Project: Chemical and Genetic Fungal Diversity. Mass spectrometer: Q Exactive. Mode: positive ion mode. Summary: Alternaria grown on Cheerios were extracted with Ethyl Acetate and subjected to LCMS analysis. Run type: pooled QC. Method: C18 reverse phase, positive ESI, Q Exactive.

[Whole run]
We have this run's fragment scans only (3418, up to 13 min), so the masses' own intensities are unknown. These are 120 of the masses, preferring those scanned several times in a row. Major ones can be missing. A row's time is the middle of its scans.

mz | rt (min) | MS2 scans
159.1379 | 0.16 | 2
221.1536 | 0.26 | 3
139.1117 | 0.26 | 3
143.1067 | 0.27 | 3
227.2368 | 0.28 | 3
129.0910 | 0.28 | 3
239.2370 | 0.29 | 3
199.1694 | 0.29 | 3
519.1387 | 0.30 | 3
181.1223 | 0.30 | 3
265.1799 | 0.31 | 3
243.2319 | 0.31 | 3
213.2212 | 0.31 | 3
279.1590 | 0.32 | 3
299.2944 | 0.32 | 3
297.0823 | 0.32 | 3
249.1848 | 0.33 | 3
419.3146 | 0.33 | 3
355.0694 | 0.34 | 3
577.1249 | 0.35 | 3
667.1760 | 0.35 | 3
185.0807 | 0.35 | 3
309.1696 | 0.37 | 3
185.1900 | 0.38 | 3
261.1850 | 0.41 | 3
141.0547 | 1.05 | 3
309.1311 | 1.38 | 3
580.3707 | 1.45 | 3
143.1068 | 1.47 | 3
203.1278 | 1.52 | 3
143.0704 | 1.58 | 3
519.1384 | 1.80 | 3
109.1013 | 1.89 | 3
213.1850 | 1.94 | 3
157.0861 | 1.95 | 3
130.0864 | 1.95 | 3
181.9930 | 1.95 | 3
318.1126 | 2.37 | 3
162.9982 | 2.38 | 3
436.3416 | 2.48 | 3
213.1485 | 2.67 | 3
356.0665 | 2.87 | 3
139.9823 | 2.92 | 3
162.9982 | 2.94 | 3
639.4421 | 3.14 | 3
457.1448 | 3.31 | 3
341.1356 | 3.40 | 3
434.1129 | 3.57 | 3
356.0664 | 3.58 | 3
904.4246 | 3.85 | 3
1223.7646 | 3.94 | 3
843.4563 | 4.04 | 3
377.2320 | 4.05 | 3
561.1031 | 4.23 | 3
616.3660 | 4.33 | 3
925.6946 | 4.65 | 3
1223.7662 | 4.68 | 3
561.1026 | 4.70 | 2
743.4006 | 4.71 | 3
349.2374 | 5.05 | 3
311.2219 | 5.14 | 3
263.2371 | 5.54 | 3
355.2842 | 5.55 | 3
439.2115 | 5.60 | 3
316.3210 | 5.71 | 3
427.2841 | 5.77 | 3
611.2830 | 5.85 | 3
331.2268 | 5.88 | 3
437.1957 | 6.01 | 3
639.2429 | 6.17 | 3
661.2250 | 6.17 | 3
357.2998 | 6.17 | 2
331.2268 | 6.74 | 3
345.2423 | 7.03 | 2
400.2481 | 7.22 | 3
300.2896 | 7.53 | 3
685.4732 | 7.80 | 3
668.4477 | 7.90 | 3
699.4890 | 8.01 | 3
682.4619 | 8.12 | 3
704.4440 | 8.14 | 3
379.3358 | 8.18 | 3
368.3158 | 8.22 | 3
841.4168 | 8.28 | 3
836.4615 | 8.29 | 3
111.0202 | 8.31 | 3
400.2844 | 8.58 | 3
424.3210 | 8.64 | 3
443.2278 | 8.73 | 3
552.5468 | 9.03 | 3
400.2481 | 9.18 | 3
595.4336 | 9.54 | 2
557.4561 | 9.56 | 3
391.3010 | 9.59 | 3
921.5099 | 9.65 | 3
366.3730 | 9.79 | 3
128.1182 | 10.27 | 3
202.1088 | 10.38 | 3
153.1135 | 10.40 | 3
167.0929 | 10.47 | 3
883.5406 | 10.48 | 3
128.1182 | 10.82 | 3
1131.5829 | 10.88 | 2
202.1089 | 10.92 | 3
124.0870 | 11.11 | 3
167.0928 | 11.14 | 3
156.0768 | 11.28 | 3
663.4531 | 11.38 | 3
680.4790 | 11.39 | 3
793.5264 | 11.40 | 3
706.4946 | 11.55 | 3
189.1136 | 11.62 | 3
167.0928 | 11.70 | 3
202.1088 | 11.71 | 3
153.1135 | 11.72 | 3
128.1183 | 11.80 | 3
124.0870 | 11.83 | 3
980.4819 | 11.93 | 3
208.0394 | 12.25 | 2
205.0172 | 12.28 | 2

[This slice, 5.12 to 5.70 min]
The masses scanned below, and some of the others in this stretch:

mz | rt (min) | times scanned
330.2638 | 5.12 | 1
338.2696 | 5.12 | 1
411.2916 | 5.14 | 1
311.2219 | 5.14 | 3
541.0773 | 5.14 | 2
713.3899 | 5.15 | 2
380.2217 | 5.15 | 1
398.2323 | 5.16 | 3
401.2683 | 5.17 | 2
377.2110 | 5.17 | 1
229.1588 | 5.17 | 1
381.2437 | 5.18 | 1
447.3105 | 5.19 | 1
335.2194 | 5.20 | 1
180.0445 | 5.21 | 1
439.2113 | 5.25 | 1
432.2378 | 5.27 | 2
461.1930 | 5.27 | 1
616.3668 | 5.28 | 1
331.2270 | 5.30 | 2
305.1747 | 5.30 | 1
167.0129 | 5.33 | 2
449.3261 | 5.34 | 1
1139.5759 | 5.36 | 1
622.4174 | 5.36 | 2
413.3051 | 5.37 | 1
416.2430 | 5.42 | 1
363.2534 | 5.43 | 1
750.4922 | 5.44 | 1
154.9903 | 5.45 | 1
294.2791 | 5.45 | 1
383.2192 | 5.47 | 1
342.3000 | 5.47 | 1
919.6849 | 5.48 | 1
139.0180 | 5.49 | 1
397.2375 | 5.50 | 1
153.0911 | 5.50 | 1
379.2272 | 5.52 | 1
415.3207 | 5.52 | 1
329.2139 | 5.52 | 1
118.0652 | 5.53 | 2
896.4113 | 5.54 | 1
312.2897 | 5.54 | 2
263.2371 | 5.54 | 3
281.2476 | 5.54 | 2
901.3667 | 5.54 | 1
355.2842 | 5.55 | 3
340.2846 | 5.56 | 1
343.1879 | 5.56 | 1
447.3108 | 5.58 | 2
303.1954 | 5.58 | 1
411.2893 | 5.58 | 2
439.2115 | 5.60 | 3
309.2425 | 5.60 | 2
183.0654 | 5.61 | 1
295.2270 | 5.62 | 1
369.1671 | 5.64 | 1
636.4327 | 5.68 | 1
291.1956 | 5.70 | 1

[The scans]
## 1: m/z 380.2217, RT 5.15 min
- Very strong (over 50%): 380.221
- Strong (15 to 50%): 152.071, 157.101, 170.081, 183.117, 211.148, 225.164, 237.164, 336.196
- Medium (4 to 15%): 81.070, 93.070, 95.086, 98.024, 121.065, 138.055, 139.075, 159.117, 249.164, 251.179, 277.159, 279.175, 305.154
Best ion formula, uncertain: C24H30NO3+.
Assigned peaks: 81.070: C6H9+ | 93.070: C7H9+ | 95.086: C7H11+ | 98.024: C4H4NO2+ | 121.065: C8H9O+ | 138.055: C7H8NO2+ | 139.075: C8H11O2+ | 152.071: C8H10NO2+ | 157.101: C12H13+ | 159.117: C12H15+ | 170.081: C8H12NO3+ | 183.117: C14H15+ | 211.148: C16H19+ | 225.164: C17H21+ | 237.164: C18H21+ | 249.164: C19H21+ | 251.179: C19H23+ | 277.159: C20H21O+ | 279.175: C20H23O+ | 305.154: C21H21O2+ loss of C3H9NO | 336.196: C22H26NO2+ loss of C2H4O | 380.221: precursor

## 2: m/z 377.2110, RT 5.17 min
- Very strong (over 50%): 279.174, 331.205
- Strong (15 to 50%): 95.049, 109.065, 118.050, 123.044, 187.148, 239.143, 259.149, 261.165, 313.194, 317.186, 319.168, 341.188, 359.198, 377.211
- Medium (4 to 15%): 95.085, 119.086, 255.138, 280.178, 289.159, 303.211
C25H29O3+; most likely C25H28O3 as [M+H]+. No structure assigned.
Assigned peaks: 95.049: C6H7O+ | 95.085: C7H11+ | 109.065: C7H9O+ | 119.086: C9H11+ | 123.044: C7H7O2+ | 187.148: C14H19+ | 239.143: C17H19O+ | 255.138: C17H19O2+ | 259.149: C20H19+ | 279.174: C20H23O+ loss of C5H6O2 | 289.159: C21H21O+ loss of C4H8O2 | 303.211: C23H27+ loss of C2H2O3 | 313.194: C24H25+ loss of CH2O2 + H2O | 319.168: C22H23O2+ loss of C3H6O | 331.205: C24H27O+ loss of CH2O2 | 377.211: precursor

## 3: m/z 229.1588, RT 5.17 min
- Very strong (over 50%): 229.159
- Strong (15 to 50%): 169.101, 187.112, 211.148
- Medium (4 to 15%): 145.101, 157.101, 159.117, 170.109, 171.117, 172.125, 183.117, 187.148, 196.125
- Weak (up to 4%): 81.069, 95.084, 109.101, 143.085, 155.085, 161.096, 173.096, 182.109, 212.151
Composition C16H21O+; not identified further.
Assigned peaks: 109.101: C8H13+ | 143.085: C11H11+ loss of C5H10O | 145.101: C11H13+ loss of C5H8O | 155.085: C12H11+ loss of C4H10O | 157.101: C12H13+ loss of C4H8O | 159.117: C12H15+ loss of C4H6O | 161.096: C11H13O+ loss of C5H8 | 169.101: C13H13+ loss of C3H8O | 170.109: C13H14+• | 171.117: C13H15+ loss of C3H6O | 172.125: C13H16+• | 173.096: C12H13O+ loss of C4H8 | 183.117: C14H15+ loss of C2H6O | 187.112: C13H15O+ loss of C3H6 | 187.148: C14H19+ loss of C2H2O | 196.125: C15H16+• | 211.148: C16H19+ loss of H2O | 229.159: precursor

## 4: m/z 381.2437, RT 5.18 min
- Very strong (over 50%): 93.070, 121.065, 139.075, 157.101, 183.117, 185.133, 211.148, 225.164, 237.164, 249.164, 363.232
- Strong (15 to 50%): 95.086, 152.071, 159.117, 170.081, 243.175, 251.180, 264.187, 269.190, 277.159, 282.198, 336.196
Composition C25H33O3+; not identified further.
Assigned peaks: 93.070: C7H9+ | 95.086: C7H11+ | 121.065: C8H9O+ | 139.075: C8H11O2+ | 157.101: C12H13+ | 159.117: C12H15+ | 183.117: C14H15+ | 185.133: C14H17+ | 211.148: C16H19+ | 225.164: C17H21+ | 237.164: C18H21+ | 243.175: C17H23O+ | 249.164: C19H21+ | 251.180: C19H23+ | 264.187: C20H24+• | 269.190: C19H25O+ | 277.159: C20H21O+ | 282.198: C20H26O+• | 363.232: C25H31O2+ loss of H2O

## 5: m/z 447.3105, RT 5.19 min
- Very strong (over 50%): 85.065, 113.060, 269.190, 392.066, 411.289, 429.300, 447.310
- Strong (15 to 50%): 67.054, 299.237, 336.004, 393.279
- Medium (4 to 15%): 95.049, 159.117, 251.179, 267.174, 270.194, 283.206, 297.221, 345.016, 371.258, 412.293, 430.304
Composition C27H43O5+; not identified further.
Assigned peaks: 67.054: C5H7+ | 85.065: C5H9O+ | 95.049: C6H7O+ | 113.060: C6H9O2+ | 159.117: C12H15+ | 269.190: C19H25O+ | 283.206: C20H27O+ | 297.221: C21H29O+ | 299.237: C21H31O+ | 371.258: C24H35O3+ loss of C3H8O2 | 393.279: C27H37O2+ loss of 3 H2O | 411.289: C27H39O3+ loss of 2 H2O | 429.300: C27H41O4+ loss of H2O | 447.310: precursor

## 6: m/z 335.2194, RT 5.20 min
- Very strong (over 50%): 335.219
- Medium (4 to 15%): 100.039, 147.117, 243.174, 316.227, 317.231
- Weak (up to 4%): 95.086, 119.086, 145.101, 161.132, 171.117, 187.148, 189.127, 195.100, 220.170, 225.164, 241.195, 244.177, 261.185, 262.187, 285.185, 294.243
C18H32NaO4+; most likely C18H32O4 as [M+Na]+. No structure assigned. This scan alone may not settle the call.
Assigned peaks: 95.086: C7H11+ | 119.086: C9H11+ | 145.101: C11H13+ | 147.117: C11H15+ | 161.132: C12H17+ | 171.117: C13H15+ | 195.100: C9H16NaO3+ | 225.164: C17H21+ | 241.195: C18H25+ | 243.174: C17H23O+ | 261.185: C17H25O2+ | 335.219: precursor

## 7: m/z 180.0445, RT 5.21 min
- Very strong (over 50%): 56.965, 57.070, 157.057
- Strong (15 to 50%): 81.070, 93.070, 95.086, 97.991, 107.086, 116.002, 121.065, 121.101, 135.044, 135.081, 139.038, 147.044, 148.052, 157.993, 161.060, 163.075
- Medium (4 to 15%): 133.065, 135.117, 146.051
Reads as calcium adduct ion (CaC6H10N3O+). This scan alone may not settle the call.

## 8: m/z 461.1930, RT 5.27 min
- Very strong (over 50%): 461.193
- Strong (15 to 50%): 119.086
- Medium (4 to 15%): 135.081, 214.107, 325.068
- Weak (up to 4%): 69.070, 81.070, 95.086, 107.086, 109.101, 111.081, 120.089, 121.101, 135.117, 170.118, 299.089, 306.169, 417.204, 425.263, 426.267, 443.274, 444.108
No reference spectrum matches. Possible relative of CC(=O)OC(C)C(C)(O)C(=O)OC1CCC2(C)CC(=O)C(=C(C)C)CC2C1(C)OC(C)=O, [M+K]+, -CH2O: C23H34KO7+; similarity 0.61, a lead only. No formula scored well. Fragments with one fitting formula: 170.118 C9H16NO2+, 135.117 C10H15+, 135.081 C9H11O+, 119.086 C9H11+, 111.081 C7H11O+, 107.086 C8H11+, 95.086 C7H11+, 69.070 C5H9+.

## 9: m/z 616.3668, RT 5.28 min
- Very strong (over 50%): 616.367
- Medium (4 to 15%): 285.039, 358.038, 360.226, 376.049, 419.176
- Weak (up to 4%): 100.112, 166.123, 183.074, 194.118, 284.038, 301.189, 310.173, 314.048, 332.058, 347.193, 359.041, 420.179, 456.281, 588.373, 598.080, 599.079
Composition C30H51N5NaO7+; not identified further. Another ion of the same compound would help confirm this.

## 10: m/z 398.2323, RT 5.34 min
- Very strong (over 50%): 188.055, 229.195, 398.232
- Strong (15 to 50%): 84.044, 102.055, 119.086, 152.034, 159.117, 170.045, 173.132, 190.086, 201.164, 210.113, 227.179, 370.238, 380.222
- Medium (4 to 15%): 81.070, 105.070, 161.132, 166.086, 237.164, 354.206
C24H32NO4+; most likely C24H31NO4 as [M+H]+. No structure assigned. Class: Pyrrolines.
Assigned peaks: 81.070: C6H9+ | 84.044: C4H6NO+ | 102.055: C4H8NO2+ | 105.070: C8H9+ | 119.086: C9H11+ | 152.034: C7H6NO3+ | 159.117: C12H15+ | 161.132: C12H17+ | 166.086: C9H12NO2+ | 170.045: C7H8NO4+ | 173.132: C13H17+ | 190.086: C11H12NO2+ | 201.164: C15H21+ | 210.113: C11H16NO3+ | 227.179: C17H23+ | 229.195: C17H25+ | 237.164: C18H21+ | 354.206: C22H28NO3+ loss of C2H4O | 370.238: C23H32NO3+ loss of CO | 380.222: C24H30NO3+ loss of H2O | 398.232: precursor
Chance of each structure for C24H31NO4 [M+H]+: Altercrasin E, CC=CC1C=C2C=CC3CC(C)CCC3C2(C)C(=O)C12C(=O)NC(C(C)O)C2=O (15%) | CC=CC=CC1C=CC2CC(C)C=CC2C1(C)C(O)=C1C(=O)NC(C(C)O)C1=O (in silico) (10%) | other (75%)

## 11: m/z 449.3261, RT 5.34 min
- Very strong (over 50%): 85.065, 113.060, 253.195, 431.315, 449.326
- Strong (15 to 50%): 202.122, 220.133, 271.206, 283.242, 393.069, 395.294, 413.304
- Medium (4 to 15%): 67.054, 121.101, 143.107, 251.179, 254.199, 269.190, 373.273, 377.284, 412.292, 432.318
Best ion formula, uncertain: C27H45O5+.
Assigned peaks: 67.054: C5H7+ | 85.065: C5H9O+ | 113.060: C6H9O2+ | 143.107: C8H15O2+ | 271.206: C19H27O+ | 283.242: C21H31+ | 373.273: C24H37O3+ loss of C3H8O2 | 377.284: C27H37O+ | 395.294: C27H39O2+ loss of 3 H2O | 413.304: C27H41O3+ loss of 2 H2O | 431.315: C27H43O4+ loss of H2O | 449.326: precursor

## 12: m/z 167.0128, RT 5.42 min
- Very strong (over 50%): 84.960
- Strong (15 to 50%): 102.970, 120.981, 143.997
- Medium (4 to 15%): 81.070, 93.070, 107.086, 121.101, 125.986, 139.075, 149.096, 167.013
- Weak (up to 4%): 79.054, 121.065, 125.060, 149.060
Reads as inorganic or metal-containing ion.

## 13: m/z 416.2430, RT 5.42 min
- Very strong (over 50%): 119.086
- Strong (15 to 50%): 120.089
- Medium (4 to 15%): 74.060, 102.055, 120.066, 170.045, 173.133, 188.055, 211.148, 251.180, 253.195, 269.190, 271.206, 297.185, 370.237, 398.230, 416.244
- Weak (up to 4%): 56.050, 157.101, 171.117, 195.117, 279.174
C24H34NO5+; most likely C24H33NO5 as [M+H]+. No structure assigned.
Assigned peaks: 74.060: C3H8NO+ | 102.055: C4H8NO2+ | 119.086: C9H11+ | 120.066: C4H10NO3+ | 170.045: C7H8NO4+ | 173.133: C13H17+ | 188.055: C7H10NO5+ | 211.148: C16H19+ | 251.180: C19H23+ | 253.195: C19H25+ | 269.190: C19H25O+ | 271.206: C19H27O+ | 297.185: C20H25O2+ | 370.237: C23H32NO3+ loss of CH2O2 | 416.244: precursor

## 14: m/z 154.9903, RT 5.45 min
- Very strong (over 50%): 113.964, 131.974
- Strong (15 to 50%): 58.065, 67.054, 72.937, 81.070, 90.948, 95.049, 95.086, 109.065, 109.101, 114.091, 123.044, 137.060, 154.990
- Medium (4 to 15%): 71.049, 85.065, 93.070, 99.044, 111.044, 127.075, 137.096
Reads as iron adduct ion (FeC4H7N2O+).

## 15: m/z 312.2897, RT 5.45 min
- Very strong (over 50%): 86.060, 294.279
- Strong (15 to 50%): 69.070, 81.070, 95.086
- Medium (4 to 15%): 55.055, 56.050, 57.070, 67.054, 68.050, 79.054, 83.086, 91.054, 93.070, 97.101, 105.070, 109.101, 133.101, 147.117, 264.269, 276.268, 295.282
Composition C19H38NO2+; not identified further.
Assigned peaks: 55.055: C4H7+ | 56.050: C3H6N+ | 57.070: C4H9+ | 67.054: C5H7+ | 68.050: C4H6N+ | 69.070: C5H9+ | 79.054: C6H7+ | 81.070: C6H9+ | 83.086: C6H11+ | 86.060: C4H8NO+ | 91.054: C7H7+ | 93.070: C7H9+ | 95.086: C7H11+ | 97.101: C7H13+ | 105.070: C8H9+ | 109.101: C8H13+ | 133.101: C10H13+ | 147.117: C11H15+ | 264.269: C18H34N+ loss of CH4O2 | 276.268: C19H34N+ loss of 2 H2O | 294.279: C19H36NO+ loss of H2O

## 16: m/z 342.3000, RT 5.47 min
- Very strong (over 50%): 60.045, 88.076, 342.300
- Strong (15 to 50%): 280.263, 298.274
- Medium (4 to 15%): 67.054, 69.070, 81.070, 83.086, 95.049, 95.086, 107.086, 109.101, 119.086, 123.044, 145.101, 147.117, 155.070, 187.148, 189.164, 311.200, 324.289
Best ion formula, uncertain: C20H40NO3+.
Assigned peaks: 60.045: C2H6NO+ | 67.054: C5H7+ | 69.070: C5H9+ | 81.070: C6H9+ | 83.086: C6H11+ | 88.076: C4H10NO+ | 95.049: C6H7O+ | 95.086: C7H11+ | 107.086: C8H11+ | 109.101: C8H13+ | 119.086: C9H11+ | 123.044: C7H7O2+ | 145.101: C11H13+ | 147.117: C11H15+ | 155.070: C8H11O3+ | 187.148: C14H19+ | 280.263: C18H34NO+ loss of C2H6O2 | 298.274: C18H36NO2+ loss of C2H4O | 324.289: C20H38NO2+ loss of H2O | 342.300: precursor

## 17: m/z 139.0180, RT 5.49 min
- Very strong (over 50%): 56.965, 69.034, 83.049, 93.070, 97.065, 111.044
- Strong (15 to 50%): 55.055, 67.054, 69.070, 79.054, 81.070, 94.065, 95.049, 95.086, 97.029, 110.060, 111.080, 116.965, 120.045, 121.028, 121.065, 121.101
Reads as calcium adduct ion (CaC4H7N2O+). This scan alone may not settle the call.

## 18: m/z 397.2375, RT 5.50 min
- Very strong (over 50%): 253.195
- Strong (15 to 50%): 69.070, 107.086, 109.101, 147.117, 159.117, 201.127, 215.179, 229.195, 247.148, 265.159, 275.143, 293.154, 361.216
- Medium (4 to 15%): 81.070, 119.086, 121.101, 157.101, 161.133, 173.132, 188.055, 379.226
Composition C25H33O4+; not identified further.
Assigned peaks: 69.070: C5H9+ | 81.070: C6H9+ | 107.086: C8H11+ | 109.101: C8H13+ | 119.086: C9H11+ | 147.117: C11H15+ | 157.101: C12H13+ | 159.117: C12H15+ | 161.133: C12H17+ | 173.132: C13H17+ | 201.127: C14H17O+ | 215.179: C16H23+ | 229.195: C17H25+ | 247.148: C19H19+ | 253.195: C19H25+ | 265.159: C19H21O+ | 293.154: C20H21O2+ | 361.216: C25H29O2+ loss of 2 H2O | 379.226: C25H31O3+ loss of H2O

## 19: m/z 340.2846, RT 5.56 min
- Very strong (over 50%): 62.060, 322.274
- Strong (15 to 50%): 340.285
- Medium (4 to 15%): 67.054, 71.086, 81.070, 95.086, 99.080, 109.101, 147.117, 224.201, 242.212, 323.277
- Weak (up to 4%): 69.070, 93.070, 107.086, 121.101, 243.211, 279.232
C20H38NO3+; most likely C20H37NO3 as [M+H]+. No structure assigned. Class: Organonitrogen compounds.
Assigned peaks: 62.060: C2H8NO+ | 67.054: C5H7+ | 71.086: C5H11+ | 81.070: C6H9+ | 95.086: C7H11+ | 99.080: C6H11O+ | 109.101: C8H13+ | 147.117: C11H15+ | 224.201: C14H26NO+ | 242.212: C14H28NO2+ loss of C6H10O | 322.274: C20H36NO2+ loss of H2O | 340.285: precursor

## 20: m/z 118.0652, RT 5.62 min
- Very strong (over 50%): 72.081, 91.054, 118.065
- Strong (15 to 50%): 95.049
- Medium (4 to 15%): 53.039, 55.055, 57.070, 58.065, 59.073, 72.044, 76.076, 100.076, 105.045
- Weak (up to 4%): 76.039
Best ion formula, uncertain: C8H8N+.

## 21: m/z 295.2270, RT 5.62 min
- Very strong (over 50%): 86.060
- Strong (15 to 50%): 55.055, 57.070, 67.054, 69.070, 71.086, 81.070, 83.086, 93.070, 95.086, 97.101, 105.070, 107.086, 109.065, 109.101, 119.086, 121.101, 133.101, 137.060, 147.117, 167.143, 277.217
Composition C18H31O3+; not identified further.
Assigned peaks: 55.055: C4H7+ | 57.070: C4H9+ | 67.054: C5H7+ | 69.070: C5H9+ | 71.086: C5H11+ | 81.070: C6H9+ | 83.086: C6H11+ | 93.070: C7H9+ | 95.086: C7H11+ | 97.101: C7H13+ | 105.070: C8H9+ | 107.086: C8H11+ | 109.065: C7H9O+ | 109.101: C8H13+ | 119.086: C9H11+ | 133.101: C10H13+ | 137.060: C8H9O2+ | 147.117: C11H15+ | 167.143: C11H19O+ | 277.217: C18H29O2+ loss of H2O

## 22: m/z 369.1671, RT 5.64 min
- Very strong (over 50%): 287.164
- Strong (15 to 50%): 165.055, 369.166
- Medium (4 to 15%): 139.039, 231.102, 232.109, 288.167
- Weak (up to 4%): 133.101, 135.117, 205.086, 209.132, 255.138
C20H26NaO5+; most likely C20H26O5 as [M+Na]+. No structure assigned.
Assigned peaks: 139.039: C7H7O3+ | 165.055: C9H9O3+ | 231.102: C14H15O3+ | 287.164: C18H23O3+ loss of C2H3NaO2 | 369.166: precursor
Chance of each structure for C20H26O5 [M+Na]+: COc1cc(C2C(C)C=CC3CCCCC32)oc(=O)c1COC(C)=O (in silico) (9%) | CC=CC=CCCCCC=Cc1cc(OC)c(COC(C)=O)c(=O)o1 (in silico) (3%) | other (88%)

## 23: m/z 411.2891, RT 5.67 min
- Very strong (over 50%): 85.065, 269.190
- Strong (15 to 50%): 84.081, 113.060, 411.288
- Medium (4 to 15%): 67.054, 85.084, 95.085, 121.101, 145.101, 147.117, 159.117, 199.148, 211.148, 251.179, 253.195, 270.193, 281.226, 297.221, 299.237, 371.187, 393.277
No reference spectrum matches. No formula scored well. Fragments with one fitting formula: 159.117 C12H15+, 147.117 C11H15+, 145.101 C11H13+, 113.060 C6H9O2+, 95.085 C7H11+, 85.065 C5H9O+, 84.081 C5H10N+, 67.054 C5H7+.

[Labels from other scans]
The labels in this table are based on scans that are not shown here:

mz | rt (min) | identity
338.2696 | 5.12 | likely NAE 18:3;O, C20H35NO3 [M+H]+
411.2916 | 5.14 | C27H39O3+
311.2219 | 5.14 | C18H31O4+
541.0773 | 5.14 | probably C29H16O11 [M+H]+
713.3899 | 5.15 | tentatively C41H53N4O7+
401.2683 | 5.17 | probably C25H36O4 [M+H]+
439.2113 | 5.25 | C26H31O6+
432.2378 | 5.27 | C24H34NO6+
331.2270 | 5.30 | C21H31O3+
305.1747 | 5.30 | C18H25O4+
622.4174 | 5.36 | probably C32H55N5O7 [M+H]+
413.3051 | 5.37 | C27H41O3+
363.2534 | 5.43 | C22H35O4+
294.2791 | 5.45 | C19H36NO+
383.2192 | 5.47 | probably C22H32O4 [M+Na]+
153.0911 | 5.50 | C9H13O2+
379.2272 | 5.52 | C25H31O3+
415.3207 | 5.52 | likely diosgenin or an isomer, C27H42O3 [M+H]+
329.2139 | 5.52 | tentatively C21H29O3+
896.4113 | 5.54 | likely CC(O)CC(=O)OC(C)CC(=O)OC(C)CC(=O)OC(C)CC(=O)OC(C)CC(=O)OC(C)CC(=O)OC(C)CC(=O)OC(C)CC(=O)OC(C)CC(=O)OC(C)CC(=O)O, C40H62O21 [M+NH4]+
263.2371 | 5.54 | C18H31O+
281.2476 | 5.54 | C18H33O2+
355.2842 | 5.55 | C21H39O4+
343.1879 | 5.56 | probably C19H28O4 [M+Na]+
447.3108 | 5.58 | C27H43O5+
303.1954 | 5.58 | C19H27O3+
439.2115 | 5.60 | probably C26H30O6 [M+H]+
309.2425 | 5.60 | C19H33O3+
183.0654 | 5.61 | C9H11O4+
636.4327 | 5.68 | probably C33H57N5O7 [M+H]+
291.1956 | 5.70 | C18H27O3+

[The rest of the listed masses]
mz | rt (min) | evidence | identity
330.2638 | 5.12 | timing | probably [M+NH4]+ of the molecule that gives 335.2194 (C18H32O4)
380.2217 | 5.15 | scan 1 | tentatively C24H30NO3+
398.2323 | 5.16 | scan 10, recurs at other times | probably C24H31NO4 [M+H]+ (perhaps background, or a peak's tail)
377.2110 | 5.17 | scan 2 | probably C25H28O3 [M+H]+
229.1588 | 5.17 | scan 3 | C16H21O+
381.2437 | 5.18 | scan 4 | C25H33O3+
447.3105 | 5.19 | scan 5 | C27H43O5+
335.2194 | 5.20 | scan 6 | probably C18H32O4 [M+Na]+
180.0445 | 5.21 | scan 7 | probably a calcium adduct ion
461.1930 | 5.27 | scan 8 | no label
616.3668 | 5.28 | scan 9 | probably C30H51N5NaO7+
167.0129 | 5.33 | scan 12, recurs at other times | probably an inorganic or metal-containing ion (perhaps background, or a peak's tail)
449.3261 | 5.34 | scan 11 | tentatively C27H45O5+
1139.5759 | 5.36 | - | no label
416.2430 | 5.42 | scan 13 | probably C24H33NO5 [M+H]+
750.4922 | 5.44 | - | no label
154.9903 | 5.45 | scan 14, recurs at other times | probably an iron adduct ion (perhaps background, or a peak's tail)
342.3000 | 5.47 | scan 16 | tentatively C20H40NO3+
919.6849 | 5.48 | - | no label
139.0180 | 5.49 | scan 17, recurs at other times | probably a calcium adduct ion (perhaps background, or a peak's tail)
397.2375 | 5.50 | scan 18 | C25H33O4+
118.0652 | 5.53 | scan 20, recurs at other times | tentatively C8H8N+ (perhaps background, or a peak's tail)
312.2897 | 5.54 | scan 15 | C19H38NO2+
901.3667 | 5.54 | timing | probably [M+Na]+ of the molecule that gives 896.4113 (C40H62O21)
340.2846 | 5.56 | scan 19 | probably C20H37NO3 [M+H]+
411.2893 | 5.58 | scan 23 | no label
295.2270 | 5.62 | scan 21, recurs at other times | C18H31O3+ (perhaps background, or a peak's tail)
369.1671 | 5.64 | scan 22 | probably C20H26O5 [M+Na]+

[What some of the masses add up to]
- At 5.20 min, 2 masses probably come from one molecule, C18H32O4: 335.2194 [M+Na]+ and 330.2638 [M+NH4]+.
- At 5.54 min, 2 masses probably come from one molecule, likely CC(O)CC(=O)OC(C)CC(=O)OC(C)CC(=O)OC(C)CC(=O)OC(C)CC(=O)OC(C)CC(=O)OC(C)CC(=O)OC(C)CC(=O)OC(C)CC(=O)OC(C)CC(=O)O (C40H62O21): 896.4113 [M+NH4]+ and 901.3667 [M+Na]+.